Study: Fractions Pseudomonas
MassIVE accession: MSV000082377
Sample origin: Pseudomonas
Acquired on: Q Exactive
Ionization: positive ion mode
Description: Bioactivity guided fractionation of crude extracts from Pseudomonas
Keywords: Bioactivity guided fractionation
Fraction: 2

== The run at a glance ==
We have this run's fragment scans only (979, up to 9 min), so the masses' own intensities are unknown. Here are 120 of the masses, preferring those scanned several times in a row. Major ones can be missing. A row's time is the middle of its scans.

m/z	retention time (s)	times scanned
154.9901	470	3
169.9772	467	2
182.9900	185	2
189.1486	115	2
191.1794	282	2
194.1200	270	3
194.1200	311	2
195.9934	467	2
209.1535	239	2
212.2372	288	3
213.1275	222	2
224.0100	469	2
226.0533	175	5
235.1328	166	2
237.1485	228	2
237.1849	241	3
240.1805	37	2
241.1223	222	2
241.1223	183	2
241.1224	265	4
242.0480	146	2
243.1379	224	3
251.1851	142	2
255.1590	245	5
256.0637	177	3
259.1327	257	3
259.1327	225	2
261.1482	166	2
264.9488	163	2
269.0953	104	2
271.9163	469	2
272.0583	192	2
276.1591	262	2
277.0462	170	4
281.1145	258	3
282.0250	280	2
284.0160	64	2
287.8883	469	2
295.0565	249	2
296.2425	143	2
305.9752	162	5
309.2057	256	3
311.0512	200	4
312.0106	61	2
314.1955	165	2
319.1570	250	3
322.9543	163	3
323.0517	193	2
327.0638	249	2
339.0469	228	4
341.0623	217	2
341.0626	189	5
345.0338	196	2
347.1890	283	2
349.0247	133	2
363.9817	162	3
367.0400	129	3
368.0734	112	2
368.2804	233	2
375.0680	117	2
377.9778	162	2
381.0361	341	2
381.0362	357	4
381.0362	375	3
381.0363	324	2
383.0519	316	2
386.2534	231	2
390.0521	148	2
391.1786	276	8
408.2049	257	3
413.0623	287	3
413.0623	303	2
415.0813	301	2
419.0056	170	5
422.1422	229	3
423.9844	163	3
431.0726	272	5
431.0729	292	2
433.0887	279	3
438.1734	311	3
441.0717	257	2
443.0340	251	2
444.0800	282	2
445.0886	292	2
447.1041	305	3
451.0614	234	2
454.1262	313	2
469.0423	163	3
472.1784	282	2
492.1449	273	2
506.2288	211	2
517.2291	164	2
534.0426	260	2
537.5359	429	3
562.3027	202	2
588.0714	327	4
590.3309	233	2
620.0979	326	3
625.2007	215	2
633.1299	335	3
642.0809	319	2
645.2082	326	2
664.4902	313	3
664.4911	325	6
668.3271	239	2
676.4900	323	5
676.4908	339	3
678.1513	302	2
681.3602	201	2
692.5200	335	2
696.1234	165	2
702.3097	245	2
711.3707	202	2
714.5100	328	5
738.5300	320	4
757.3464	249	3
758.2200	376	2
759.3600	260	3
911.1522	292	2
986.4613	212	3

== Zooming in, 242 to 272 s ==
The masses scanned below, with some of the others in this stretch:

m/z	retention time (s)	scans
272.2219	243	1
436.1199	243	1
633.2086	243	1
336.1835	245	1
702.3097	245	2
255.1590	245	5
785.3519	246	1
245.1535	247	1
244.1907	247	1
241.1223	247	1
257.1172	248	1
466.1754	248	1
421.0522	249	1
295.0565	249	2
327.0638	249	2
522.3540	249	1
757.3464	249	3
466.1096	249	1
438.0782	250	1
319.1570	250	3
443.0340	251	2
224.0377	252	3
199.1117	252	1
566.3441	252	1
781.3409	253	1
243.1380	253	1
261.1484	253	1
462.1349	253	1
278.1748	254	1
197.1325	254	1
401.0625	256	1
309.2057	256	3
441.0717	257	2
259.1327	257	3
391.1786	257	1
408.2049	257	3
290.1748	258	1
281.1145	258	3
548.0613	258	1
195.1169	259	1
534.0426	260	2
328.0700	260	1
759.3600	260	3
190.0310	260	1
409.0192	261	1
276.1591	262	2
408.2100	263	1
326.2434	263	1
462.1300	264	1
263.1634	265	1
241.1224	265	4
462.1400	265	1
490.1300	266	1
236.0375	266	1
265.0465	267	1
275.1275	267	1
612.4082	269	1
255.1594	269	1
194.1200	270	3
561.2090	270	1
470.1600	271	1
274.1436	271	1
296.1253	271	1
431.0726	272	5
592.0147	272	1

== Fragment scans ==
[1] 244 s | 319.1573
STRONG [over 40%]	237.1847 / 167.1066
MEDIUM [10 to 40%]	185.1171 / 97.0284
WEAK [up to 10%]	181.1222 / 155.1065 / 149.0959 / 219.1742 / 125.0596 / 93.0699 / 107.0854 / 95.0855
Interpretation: Tentative composition C15H27O5S+. Confidence 0.50.
Peak assignments: 237.1847: C15H25O2+ (loss of H2O3S); 185.1171: C10H17O3+; 181.1222: C11H17O2+; 167.1066: C10H15O2+; 97.0284: C5H5O2+

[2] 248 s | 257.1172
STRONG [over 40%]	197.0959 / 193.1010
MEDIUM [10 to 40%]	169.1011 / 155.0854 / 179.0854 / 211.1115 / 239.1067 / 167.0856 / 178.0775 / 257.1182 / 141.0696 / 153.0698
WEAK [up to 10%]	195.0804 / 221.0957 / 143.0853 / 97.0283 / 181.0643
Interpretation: Composition C16H17O3+; not identified further. Confidence 1.00.
Peak assignments: 257.1182: precursor; 239.1067: C16H15O2+ (loss of H2O); 221.0957: C16H13O+ (loss of 2 H2O); 211.1115: C15H15O+ (loss of CH2O2); 197.0959: C14H13O+ (loss of C2H4O2); 195.0804: C14H11O+ (loss of C2H6O2); 193.1010: C15H13+ (loss of CH2O2 + H2O); 179.0854: C14H11+ (loss of C2H6O3); 178.0775: C14H10+•; 169.1011: C13H13+ (loss of C3H4O3); 167.0856: C13H11+ (loss of C3H6O3); 155.0854: C12H11+; 153.0698: C12H9+; 143.0853: C11H11+; 141.0696: C11H9+; 97.0283: C5H5O2+

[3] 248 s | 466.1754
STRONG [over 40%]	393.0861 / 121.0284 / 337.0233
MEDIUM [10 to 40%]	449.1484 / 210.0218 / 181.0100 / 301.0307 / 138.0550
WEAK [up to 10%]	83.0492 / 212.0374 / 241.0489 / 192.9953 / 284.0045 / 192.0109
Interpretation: Losses from the precursor: NH3 to 449.1484. Low-mass fragments fit 138.0550 C7H8NO2+, 83.0492 C5H7O+.

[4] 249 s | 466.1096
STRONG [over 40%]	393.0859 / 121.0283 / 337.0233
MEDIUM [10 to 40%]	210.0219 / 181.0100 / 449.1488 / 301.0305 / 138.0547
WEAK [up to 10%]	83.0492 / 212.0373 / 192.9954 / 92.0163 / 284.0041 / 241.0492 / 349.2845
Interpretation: Low-mass fragments fit 138.0547 C7H8NO2+, 83.0492 C5H7O+.

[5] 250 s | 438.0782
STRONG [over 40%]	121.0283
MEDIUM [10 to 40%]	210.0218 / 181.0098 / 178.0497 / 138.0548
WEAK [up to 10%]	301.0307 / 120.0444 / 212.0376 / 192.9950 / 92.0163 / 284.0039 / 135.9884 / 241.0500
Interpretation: Tentative formulas, best first: C18H20N3O6S2+ 0.63. The first would be C18H19N3O6S2 as [M+H]+. Under C18H20N3O6S2+: fragments: 301.0307 C11H13N2O4S2+, 212.0376 C9H10NO3S+, 210.0218 C9H8NO3S+, 192.9950 C9H5O3S+, 178.0497 C9H8NO3+, 138.0548 C7H8NO2+, 121.0283 C7H5O2+, 120.0444 C7H6NO+.

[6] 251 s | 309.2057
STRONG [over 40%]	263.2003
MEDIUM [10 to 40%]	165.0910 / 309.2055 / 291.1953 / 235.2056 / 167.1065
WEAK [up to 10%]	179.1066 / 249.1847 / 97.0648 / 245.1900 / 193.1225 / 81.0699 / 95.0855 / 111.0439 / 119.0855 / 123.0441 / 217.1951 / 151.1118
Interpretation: Tentative composition C18H29O4+. Confidence 0.88.
Peak assignments: 309.2055: precursor; 291.1953: C18H27O3+ (loss of H2O); 263.2003: C17H27O2+ (loss of CH2O2); 249.1847: C16H25O2+ (loss of C2H4O2); 245.1900: C17H25O+ (loss of CH2O2 + H2O); 235.2056: C16H27O+ (loss of C2H2O3); 217.1951: C16H25+ (loss of C2H4O4); 193.1225: C12H17O2+; 179.1066: C11H15O2+; 167.1065: C10H15O2+; 165.0910: C10H13O2+; 151.1118: C10H15O+; 123.0441: C7H7O2+; 119.0855: C9H11+; 111.0439: C6H7O2+; 97.0648: C6H9O+; 95.0855: C7H11+; 81.0699: C6H9+

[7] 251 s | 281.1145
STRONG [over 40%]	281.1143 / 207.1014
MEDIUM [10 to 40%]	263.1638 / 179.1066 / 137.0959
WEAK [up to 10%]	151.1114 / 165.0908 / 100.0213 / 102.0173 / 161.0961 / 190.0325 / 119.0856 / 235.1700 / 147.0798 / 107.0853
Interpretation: Composition C16H18NaO3+; not identified further. This ion alone may not settle the call. Confidence 0.97.
Peak assignments: 281.1143: precursor; 207.1014: C12H15O3+ (loss of C4H3Na); 179.1066: C11H15O2+; 165.0908: C10H13O2+; 151.1114: C10H15O+; 137.0959: C9H13O+

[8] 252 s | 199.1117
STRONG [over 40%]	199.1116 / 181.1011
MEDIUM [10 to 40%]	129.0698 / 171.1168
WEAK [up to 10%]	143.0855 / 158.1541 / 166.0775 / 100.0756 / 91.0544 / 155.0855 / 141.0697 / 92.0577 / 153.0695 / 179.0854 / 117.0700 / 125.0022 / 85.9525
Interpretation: Composition C14H15O+; not identified further. Confidence 1.00.
Peak assignments: 199.1116: precursor; 181.1011: C14H13+ (loss of H2O); 171.1168: C13H15+ (loss of CO); 166.0775: C13H10+•; 155.0855: C12H11+ (loss of C2H4O); 153.0695: C12H9+ (loss of C2H6O); 143.0855: C11H11+ (loss of C3H4O); 141.0697: C11H9+ (loss of C3H6O); 129.0698: C10H9+ (loss of C4H6O); 91.0544: C7H7+

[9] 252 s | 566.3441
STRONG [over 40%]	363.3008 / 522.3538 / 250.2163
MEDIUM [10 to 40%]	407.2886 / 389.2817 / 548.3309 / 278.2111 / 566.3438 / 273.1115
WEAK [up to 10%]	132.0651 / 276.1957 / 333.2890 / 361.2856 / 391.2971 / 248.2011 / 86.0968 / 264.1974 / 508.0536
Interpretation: Tentative formulas, best first: C29H48N3O8+ 0.73. The first would be C29H47N3O8 as [M+H]+. Under C29H48N3O8+: peaks explained: 548.3309 C29H46N3O7+, 522.3538 C28H48N3O6+, 407.2886 C23H39N2O4+, 363.3008 C22H39N2O2+, 361.2856 C22H37N2O2+, 333.2890 C21H37N2O+, 278.2111 C17H28NO2+, 276.1957 C17H26NO2+, 273.1115 C16H17O4+, 250.2163 C16H28NO+, 248.2011 C16H26NO+, 132.0651 C5H10NO3+, 86.0968 C5H12N+. Losses from the precursor: CO2 to 522.3538.

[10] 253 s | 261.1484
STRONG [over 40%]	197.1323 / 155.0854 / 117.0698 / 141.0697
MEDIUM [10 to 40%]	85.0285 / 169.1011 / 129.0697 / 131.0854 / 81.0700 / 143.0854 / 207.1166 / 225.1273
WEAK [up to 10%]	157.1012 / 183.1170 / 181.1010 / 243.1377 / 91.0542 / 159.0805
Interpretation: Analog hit: 4-hydroxy-6-(hydroxymethyl)-10-methyl-3-methylidene-3a,4,5,8,9,11a-hexahydrocyclodeca[b]furan-2-one | C=C1C(=O)OC2C=C(C)CCC=C(CO)CC(O)C12 | [M+H-H2O]+ | delta +14.0157 | +CH2. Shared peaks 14, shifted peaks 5. Ion formula C16H21O3+. The formula is firmer than the structure.
Peak assignments: 243.1377: C16H19O2+ (loss of H2O); 225.1273: C16H17O+ (loss of 2 H2O); 207.1166: C16H15+ (loss of 3 H2O); 197.1323: C15H17+ (loss of CH2O2 + H2O); 183.1170: C14H15+ (loss of C2H6O3); 181.1010: C14H13+; 169.1011: C13H13+ (loss of C3H8O3); 157.1012: C12H13+; 155.0854: C12H11+; 143.0854: C11H11+; 141.0697: C11H9+; 131.0854: C10H11+; 129.0697: C10H9+; 117.0698: C9H9+; 91.0542: C7H7+; 81.0700: C6H9+

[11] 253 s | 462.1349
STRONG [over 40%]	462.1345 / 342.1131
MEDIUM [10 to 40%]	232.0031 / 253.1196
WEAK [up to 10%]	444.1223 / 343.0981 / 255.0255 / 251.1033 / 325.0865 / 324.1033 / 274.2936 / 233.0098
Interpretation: Tentative formulas, best first: C24H25NNaO5S+ 0.18; C20H29ClNO7S+ 0.09.

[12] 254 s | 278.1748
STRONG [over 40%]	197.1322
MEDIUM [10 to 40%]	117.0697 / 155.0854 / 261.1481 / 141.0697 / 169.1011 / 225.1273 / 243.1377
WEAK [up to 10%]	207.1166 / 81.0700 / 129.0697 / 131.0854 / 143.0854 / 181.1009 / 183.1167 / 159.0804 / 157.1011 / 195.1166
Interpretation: C16H24NO3+; most likely C16H20O3 as [M+NH4]+. No structure assigned. Confidence 0.98.
Peak assignments: 261.1481: C16H21O3+ (loss of NH3); 243.1377: C16H19O2+ (loss of H2O + NH3); 225.1273: C16H17O+ (loss of 2 H2O + NH3); 207.1166: C16H15+; 197.1322: C15H17+; 169.1011: C13H13+; 143.0854: C11H11+; 141.0697: C11H9+; 131.0854: C10H11+; 129.0697: C10H9+; 117.0697: C9H9+; 81.0700: C6H9+

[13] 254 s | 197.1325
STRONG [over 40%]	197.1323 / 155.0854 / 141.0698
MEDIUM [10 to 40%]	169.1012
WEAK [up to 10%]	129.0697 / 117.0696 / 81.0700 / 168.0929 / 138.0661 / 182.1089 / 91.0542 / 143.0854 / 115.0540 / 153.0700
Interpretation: Composition C15H17+; not identified further. Confidence 1.00.
Peak assignments: 197.1323: precursor; 169.1012: C13H13+ (loss of C2H4); 155.0854: C12H11+ (loss of C3H6); 141.0698: C11H9+ (loss of C4H8); 129.0697: C10H9+ (loss of C5H8); 117.0696: C9H9+ (loss of C6H8); 91.0542: C7H7+; 81.0700: C6H9+

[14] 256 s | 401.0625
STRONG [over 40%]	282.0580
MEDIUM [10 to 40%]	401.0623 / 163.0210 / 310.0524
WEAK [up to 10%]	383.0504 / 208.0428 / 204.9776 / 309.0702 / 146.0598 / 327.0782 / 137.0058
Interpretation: C19H17N2O4S2+; most likely C19H16N2O4S2 as [M+H]+. No structure assigned. Confidence 0.94.
Peak assignments: 401.0623: precursor; 383.0504: C19H15N2O3S2+ (loss of H2O); 310.0524: C17H12NO3S+ (loss of C2H5NOS); 282.0580: C16H12NO2S+; 163.0210: C9H7OS+

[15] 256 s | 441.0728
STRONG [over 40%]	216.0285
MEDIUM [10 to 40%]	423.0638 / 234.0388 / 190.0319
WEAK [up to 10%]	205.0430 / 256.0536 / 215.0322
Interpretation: Tentative formulas, best first: C19H18N2NaO7S+ 0.49.

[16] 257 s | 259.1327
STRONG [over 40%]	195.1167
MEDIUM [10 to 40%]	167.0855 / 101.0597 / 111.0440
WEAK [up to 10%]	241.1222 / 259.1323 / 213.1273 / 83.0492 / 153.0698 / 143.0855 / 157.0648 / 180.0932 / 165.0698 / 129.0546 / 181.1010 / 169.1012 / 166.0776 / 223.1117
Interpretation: Composition C16H19O3+; not identified further. Confidence 1.00.
Peak assignments: 259.1323: precursor; 241.1222: C16H17O2+ (loss of H2O); 223.1117: C16H15O+ (loss of 2 H2O); 213.1273: C15H17O+ (loss of CH2O2); 195.1167: C15H15+ (loss of CH2O2 + H2O); 181.1010: C14H13+ (loss of C2H6O3); 169.1012: C13H13+ (loss of C3H6O3); 167.0855: C13H11+ (loss of C3H8O3); 165.0698: C13H9+; 157.0648: C11H9O+; 153.0698: C12H9+; 143.0855: C11H11+; 129.0546: C6H9O3+; 111.0440: C6H7O2+; 101.0597: C5H9O2+; 83.0492: C5H7O+

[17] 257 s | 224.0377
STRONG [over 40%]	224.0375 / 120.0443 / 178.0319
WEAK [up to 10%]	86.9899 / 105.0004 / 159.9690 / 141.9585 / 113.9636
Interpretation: Tentatively Dihydroaeruginoic acid, O=C(O)C1CSC(c2ccccc2O)=N1 (C10H9NO3S, [M+H]+). Confidence 0.55. Likely class: Carboxylic acids and derivatives.
Possible structures for C10H9NO3S [M+H]+ (probability): Dihydroaeruginoic acid, O=C(O)C1CSC(c2ccccc2O)=N1 55%; other 45%
Peak assignments: 224.0375: precursor; 178.0319: C9H8NOS+ (loss of CH2O2); 120.0443: C7H6NO+; 105.0004: C3H5O2S+; 86.9899: C3H3OS+

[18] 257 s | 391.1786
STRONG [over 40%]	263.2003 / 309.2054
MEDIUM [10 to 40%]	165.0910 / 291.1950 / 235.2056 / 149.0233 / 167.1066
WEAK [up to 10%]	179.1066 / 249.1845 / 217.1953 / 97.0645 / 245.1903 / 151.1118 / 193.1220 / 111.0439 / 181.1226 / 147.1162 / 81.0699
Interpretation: Tentative formulas, best first: C18H31O7S+ 0.21.

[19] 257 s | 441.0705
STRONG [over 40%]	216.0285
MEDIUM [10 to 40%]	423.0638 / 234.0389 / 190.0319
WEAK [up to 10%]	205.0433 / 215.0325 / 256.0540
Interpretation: Level 4: C17H10FN8O6+.
Peak assignments: 216.0285: C11H6NO4+

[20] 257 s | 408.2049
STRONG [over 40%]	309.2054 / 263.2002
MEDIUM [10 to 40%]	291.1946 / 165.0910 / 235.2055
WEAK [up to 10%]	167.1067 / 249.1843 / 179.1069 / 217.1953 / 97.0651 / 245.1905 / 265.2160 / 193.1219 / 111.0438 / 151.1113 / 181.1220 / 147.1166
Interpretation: Tentative formulas, best first: C20H31N3O4P+ 0.21; C21H31ClN3O3+ 0.17.

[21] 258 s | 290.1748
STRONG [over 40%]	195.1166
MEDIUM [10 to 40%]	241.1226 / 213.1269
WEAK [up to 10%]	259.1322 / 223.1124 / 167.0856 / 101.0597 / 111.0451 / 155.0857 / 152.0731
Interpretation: Tentative composition C17H24NO3+. Confidence 0.87.
Peak assignments: 259.1322: C16H19O3+ (loss of CH5N); 241.1226: C16H17O2+; 223.1124: C16H15O+; 213.1269: C15H17O+ (loss of C2H7NO2); 195.1166: C15H15+; 155.0857: C12H11+; 101.0597: C5H9O2+

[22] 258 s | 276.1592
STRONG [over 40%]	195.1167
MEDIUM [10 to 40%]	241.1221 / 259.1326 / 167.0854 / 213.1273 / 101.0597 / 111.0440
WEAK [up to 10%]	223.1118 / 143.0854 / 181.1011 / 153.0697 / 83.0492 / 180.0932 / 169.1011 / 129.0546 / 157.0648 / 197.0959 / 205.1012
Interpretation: Composition C16H22NO3+; not identified further. Confidence 1.00.
Peak assignments: 259.1326: C16H19O3+ (loss of NH3); 241.1221: C16H17O2+ (loss of H2O + NH3); 223.1118: C16H15O+ (loss of 2 H2O + NH3); 213.1273: C15H17O+ (loss of CH5NO2); 205.1012: C16H13+; 197.0959: C14H13O+; 195.1167: C15H15+; 181.1011: C14H13+; 169.1011: C13H13+; 167.0854: C13H11+; 157.0648: C11H9O+; 143.0854: C11H11+; 129.0546: C6H9O3+; 111.0440: C6H7O2+; 101.0597: C5H9O2+; 83.0492: C5H7O+

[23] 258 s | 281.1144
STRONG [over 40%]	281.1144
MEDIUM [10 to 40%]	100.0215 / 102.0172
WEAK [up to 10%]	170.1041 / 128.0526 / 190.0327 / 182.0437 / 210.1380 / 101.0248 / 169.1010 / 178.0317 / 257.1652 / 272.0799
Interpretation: Composition C16H18NaO3+; not identified further. This ion alone may not settle the call.

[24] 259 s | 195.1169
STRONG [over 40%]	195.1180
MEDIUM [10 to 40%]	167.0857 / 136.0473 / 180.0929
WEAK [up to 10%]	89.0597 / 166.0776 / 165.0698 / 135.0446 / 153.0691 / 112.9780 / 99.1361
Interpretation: Tentative composition C15H15+. May be an in-source fragment. Confidence 0.88.
Peak assignments: 195.1180: precursor; 180.0929: C14H12+•; 167.0857: C13H11+ (loss of C2H4); 166.0776: C13H10+•; 165.0698: C13H9+ (loss of C2H6); 153.0691: C12H9+ (loss of C3H6)

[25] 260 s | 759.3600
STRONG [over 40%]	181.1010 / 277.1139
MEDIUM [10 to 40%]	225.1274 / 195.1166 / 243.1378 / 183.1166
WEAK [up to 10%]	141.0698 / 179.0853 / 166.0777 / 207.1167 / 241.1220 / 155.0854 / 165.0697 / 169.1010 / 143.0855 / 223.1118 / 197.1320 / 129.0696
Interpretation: Low-mass fragments fit 155.0854 C12H11+, 141.0698 C11H9+.

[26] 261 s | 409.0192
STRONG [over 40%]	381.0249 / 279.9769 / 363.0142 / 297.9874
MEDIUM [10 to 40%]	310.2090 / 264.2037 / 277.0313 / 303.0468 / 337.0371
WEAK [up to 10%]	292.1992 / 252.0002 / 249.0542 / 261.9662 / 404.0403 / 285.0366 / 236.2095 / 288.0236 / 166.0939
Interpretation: Losses from the precursor: CO to 381.0249, CH2O2 to 363.0142, C5H7NO3 to 279.9769.

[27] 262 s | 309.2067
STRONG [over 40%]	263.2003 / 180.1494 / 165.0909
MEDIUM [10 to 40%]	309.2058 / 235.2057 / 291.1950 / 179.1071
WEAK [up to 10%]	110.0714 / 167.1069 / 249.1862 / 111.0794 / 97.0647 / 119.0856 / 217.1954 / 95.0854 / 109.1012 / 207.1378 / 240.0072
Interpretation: Tentative composition C18H29O4+. Confidence 0.88.
Peak assignments: 309.2058: precursor; 291.1950: C18H27O3+ (loss of H2O); 263.2003: C17H27O2+ (loss of CH2O2); 235.2057: C16H27O+ (loss of C2H2O3); 217.1954: C16H25+ (loss of C2H4O4); 207.1378: C13H19O2+; 179.1071: C11H15O2+; 167.1069: C10H15O2+; 165.0909: C10H13O2+; 119.0856: C9H11+; 111.0794: C7H11O+; 109.1012: C8H13+; 97.0647: C6H9O+; 95.0854: C7H11+

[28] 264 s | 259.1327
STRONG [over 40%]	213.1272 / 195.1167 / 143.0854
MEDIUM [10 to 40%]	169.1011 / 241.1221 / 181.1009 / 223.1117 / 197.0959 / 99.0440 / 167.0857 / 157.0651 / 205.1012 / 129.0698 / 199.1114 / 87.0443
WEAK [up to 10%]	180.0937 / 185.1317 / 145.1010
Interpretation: C16H19O3+; most likely C16H18O3 as [M+H]+. No structure assigned. Confidence 0.77.
Peak assignments: 241.1221: C16H17O2+ (loss of H2O); 223.1117: C16H15O+ (loss of 2 H2O); 213.1272: C15H17O+ (loss of CH2O2); 205.1012: C16H13+ (loss of 3 H2O); 199.1114: C14H15O+ (loss of C2H4O2); 197.0959: C14H13O+ (loss of C2H6O2); 195.1167: C15H15+ (loss of CH2O2 + H2O); 185.1317: C14H17+ (loss of C2H2O3); 181.1009: C14H13+ (loss of C2H6O3); 169.1011: C13H13+ (loss of C3H6O3); 167.0857: C13H11+ (loss of C3H8O3); 157.0651: C11H9O+; 145.1010: C11H13+; 143.0854: C11H11+; 129.0698: C10H9+; 99.0440: C5H7O2+; 87.0443: C4H7O2+

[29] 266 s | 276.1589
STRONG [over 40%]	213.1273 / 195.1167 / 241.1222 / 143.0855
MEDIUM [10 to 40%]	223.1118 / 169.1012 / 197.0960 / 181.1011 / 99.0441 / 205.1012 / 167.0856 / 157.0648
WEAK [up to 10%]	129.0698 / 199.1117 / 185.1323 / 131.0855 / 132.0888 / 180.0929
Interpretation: C16H22NO3+; most likely C16H18O3 as [M+NH4]+. No structure assigned. Confidence 0.94.
Peak assignments: 241.1222: C16H17O2+ (loss of H2O + NH3); 223.1118: C16H15O+ (loss of 2 H2O + NH3); 213.1273: C15H17O+ (loss of CH5NO2); 205.1012: C16H13+; 199.1117: C14H15O+ (loss of C2H7NO2); 197.0960: C14H13O+; 195.1167: C15H15+; 185.1323: C14H17+ (loss of C2H5NO3); 181.1011: C14H13+; 169.1012: C13H13+; 167.0856: C13H11+; 157.0648: C11H9O+; 143.0855: C11H11+; 131.0855: C10H11+; 129.0698: C10H9+; 99.0441: C5H7O2+

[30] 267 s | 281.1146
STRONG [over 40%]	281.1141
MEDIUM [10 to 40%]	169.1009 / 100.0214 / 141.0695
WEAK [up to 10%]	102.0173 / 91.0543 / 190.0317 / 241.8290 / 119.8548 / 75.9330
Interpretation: Elutes with scan 28, and the two masses fit one molecule, C16H18O3, as [M+H]+ there and [M+Na]+ here. The ion is then C16H18NaO3+.
Peak assignments: 281.1141: precursor; 169.1009: C13H13+; 141.0695: C11H9+; 91.0543: C7H7+

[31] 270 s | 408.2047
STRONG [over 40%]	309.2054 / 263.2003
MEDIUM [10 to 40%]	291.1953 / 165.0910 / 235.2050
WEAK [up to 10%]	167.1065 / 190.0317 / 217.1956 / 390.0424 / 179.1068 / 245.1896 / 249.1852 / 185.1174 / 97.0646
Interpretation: Tentative formulas, best first: C18H34NO7S+ 0.30.

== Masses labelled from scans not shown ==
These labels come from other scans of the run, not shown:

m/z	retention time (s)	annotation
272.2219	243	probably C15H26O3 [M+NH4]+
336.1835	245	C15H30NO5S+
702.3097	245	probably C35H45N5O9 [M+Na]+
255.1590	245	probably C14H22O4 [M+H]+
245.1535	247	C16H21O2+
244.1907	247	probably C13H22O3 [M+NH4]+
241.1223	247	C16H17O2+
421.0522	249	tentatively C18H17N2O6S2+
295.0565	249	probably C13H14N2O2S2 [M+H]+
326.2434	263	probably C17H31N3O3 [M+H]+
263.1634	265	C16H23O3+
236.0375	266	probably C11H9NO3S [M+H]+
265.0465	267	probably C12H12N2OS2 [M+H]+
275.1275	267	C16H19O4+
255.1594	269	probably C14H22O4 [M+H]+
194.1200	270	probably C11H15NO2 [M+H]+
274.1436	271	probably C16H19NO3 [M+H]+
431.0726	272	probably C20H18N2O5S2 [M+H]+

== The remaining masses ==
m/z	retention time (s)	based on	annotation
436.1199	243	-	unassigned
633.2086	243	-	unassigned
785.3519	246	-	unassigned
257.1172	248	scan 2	C16H17O3+
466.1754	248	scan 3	unassigned
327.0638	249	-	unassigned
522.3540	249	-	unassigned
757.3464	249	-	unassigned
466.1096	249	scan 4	unassigned
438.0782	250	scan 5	unassigned
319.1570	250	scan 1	tentatively C15H27O5S+
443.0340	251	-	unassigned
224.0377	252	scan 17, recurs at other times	tentatively Dihydroaeruginoic acid, C10H9NO3S [M+H]+ (perhaps background, or a peak's tail)
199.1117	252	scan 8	C14H15O+
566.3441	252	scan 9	unassigned
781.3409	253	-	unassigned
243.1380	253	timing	probably [M+H-H2O]+ of the molecule that gives 278.1748 (C16H20O3)
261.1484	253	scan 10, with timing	probably [M+H]+ of the molecule that gives 278.1748 (C16H20O3)
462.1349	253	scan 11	unassigned
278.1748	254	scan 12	probably C16H20O3 [M+NH4]+
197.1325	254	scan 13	C15H17+
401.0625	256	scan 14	probably C19H16N2O4S2 [M+H]+
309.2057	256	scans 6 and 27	tentatively C18H29O4+
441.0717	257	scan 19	C17H10FN8O6+
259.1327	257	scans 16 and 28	probably C16H18O3 [M+H]+
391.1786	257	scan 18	unassigned
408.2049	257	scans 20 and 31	unassigned
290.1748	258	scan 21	tentatively C17H24NO3+
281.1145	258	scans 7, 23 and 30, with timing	probably [M+Na]+ of the molecule that gives 259.1327 (C16H18O3)
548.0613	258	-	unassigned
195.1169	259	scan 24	tentatively C15H15+
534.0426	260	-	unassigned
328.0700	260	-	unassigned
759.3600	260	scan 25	unassigned
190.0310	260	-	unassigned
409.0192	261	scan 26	unassigned
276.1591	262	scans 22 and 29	probably C16H18O3 [M+NH4]+
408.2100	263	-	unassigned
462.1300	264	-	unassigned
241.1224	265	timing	probably [M+H-H2O]+ of the molecule that gives 276.1591 (C16H18O3)
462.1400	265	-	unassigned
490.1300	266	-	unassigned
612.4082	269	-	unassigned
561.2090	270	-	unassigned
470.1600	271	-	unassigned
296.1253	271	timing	probably [M+Na]+ of the molecule that gives 274.1436 (C16H19NO3)
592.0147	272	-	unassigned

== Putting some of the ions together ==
- At 254 s, 3 masses probably come from one molecule, C16H20O3: 278.1748 [M+NH4]+, 261.1484 [M+H]+ and 243.1380 [M+H-H2O]+.
- At 257 s, 2 masses probably come from one molecule, C16H18O3: 259.1327 [M+H]+ and 281.1145 [M+Na]+.
- At 262 s, 2 masses probably come from one molecule, C16H18O3: 276.1591 [M+NH4]+ and 241.1224 [M+H-H2O]+.
- At 271 s, 2 masses probably come from one molecule, C16H19NO3: 274.1436 [M+H]+ and 296.1253 [M+Na]+.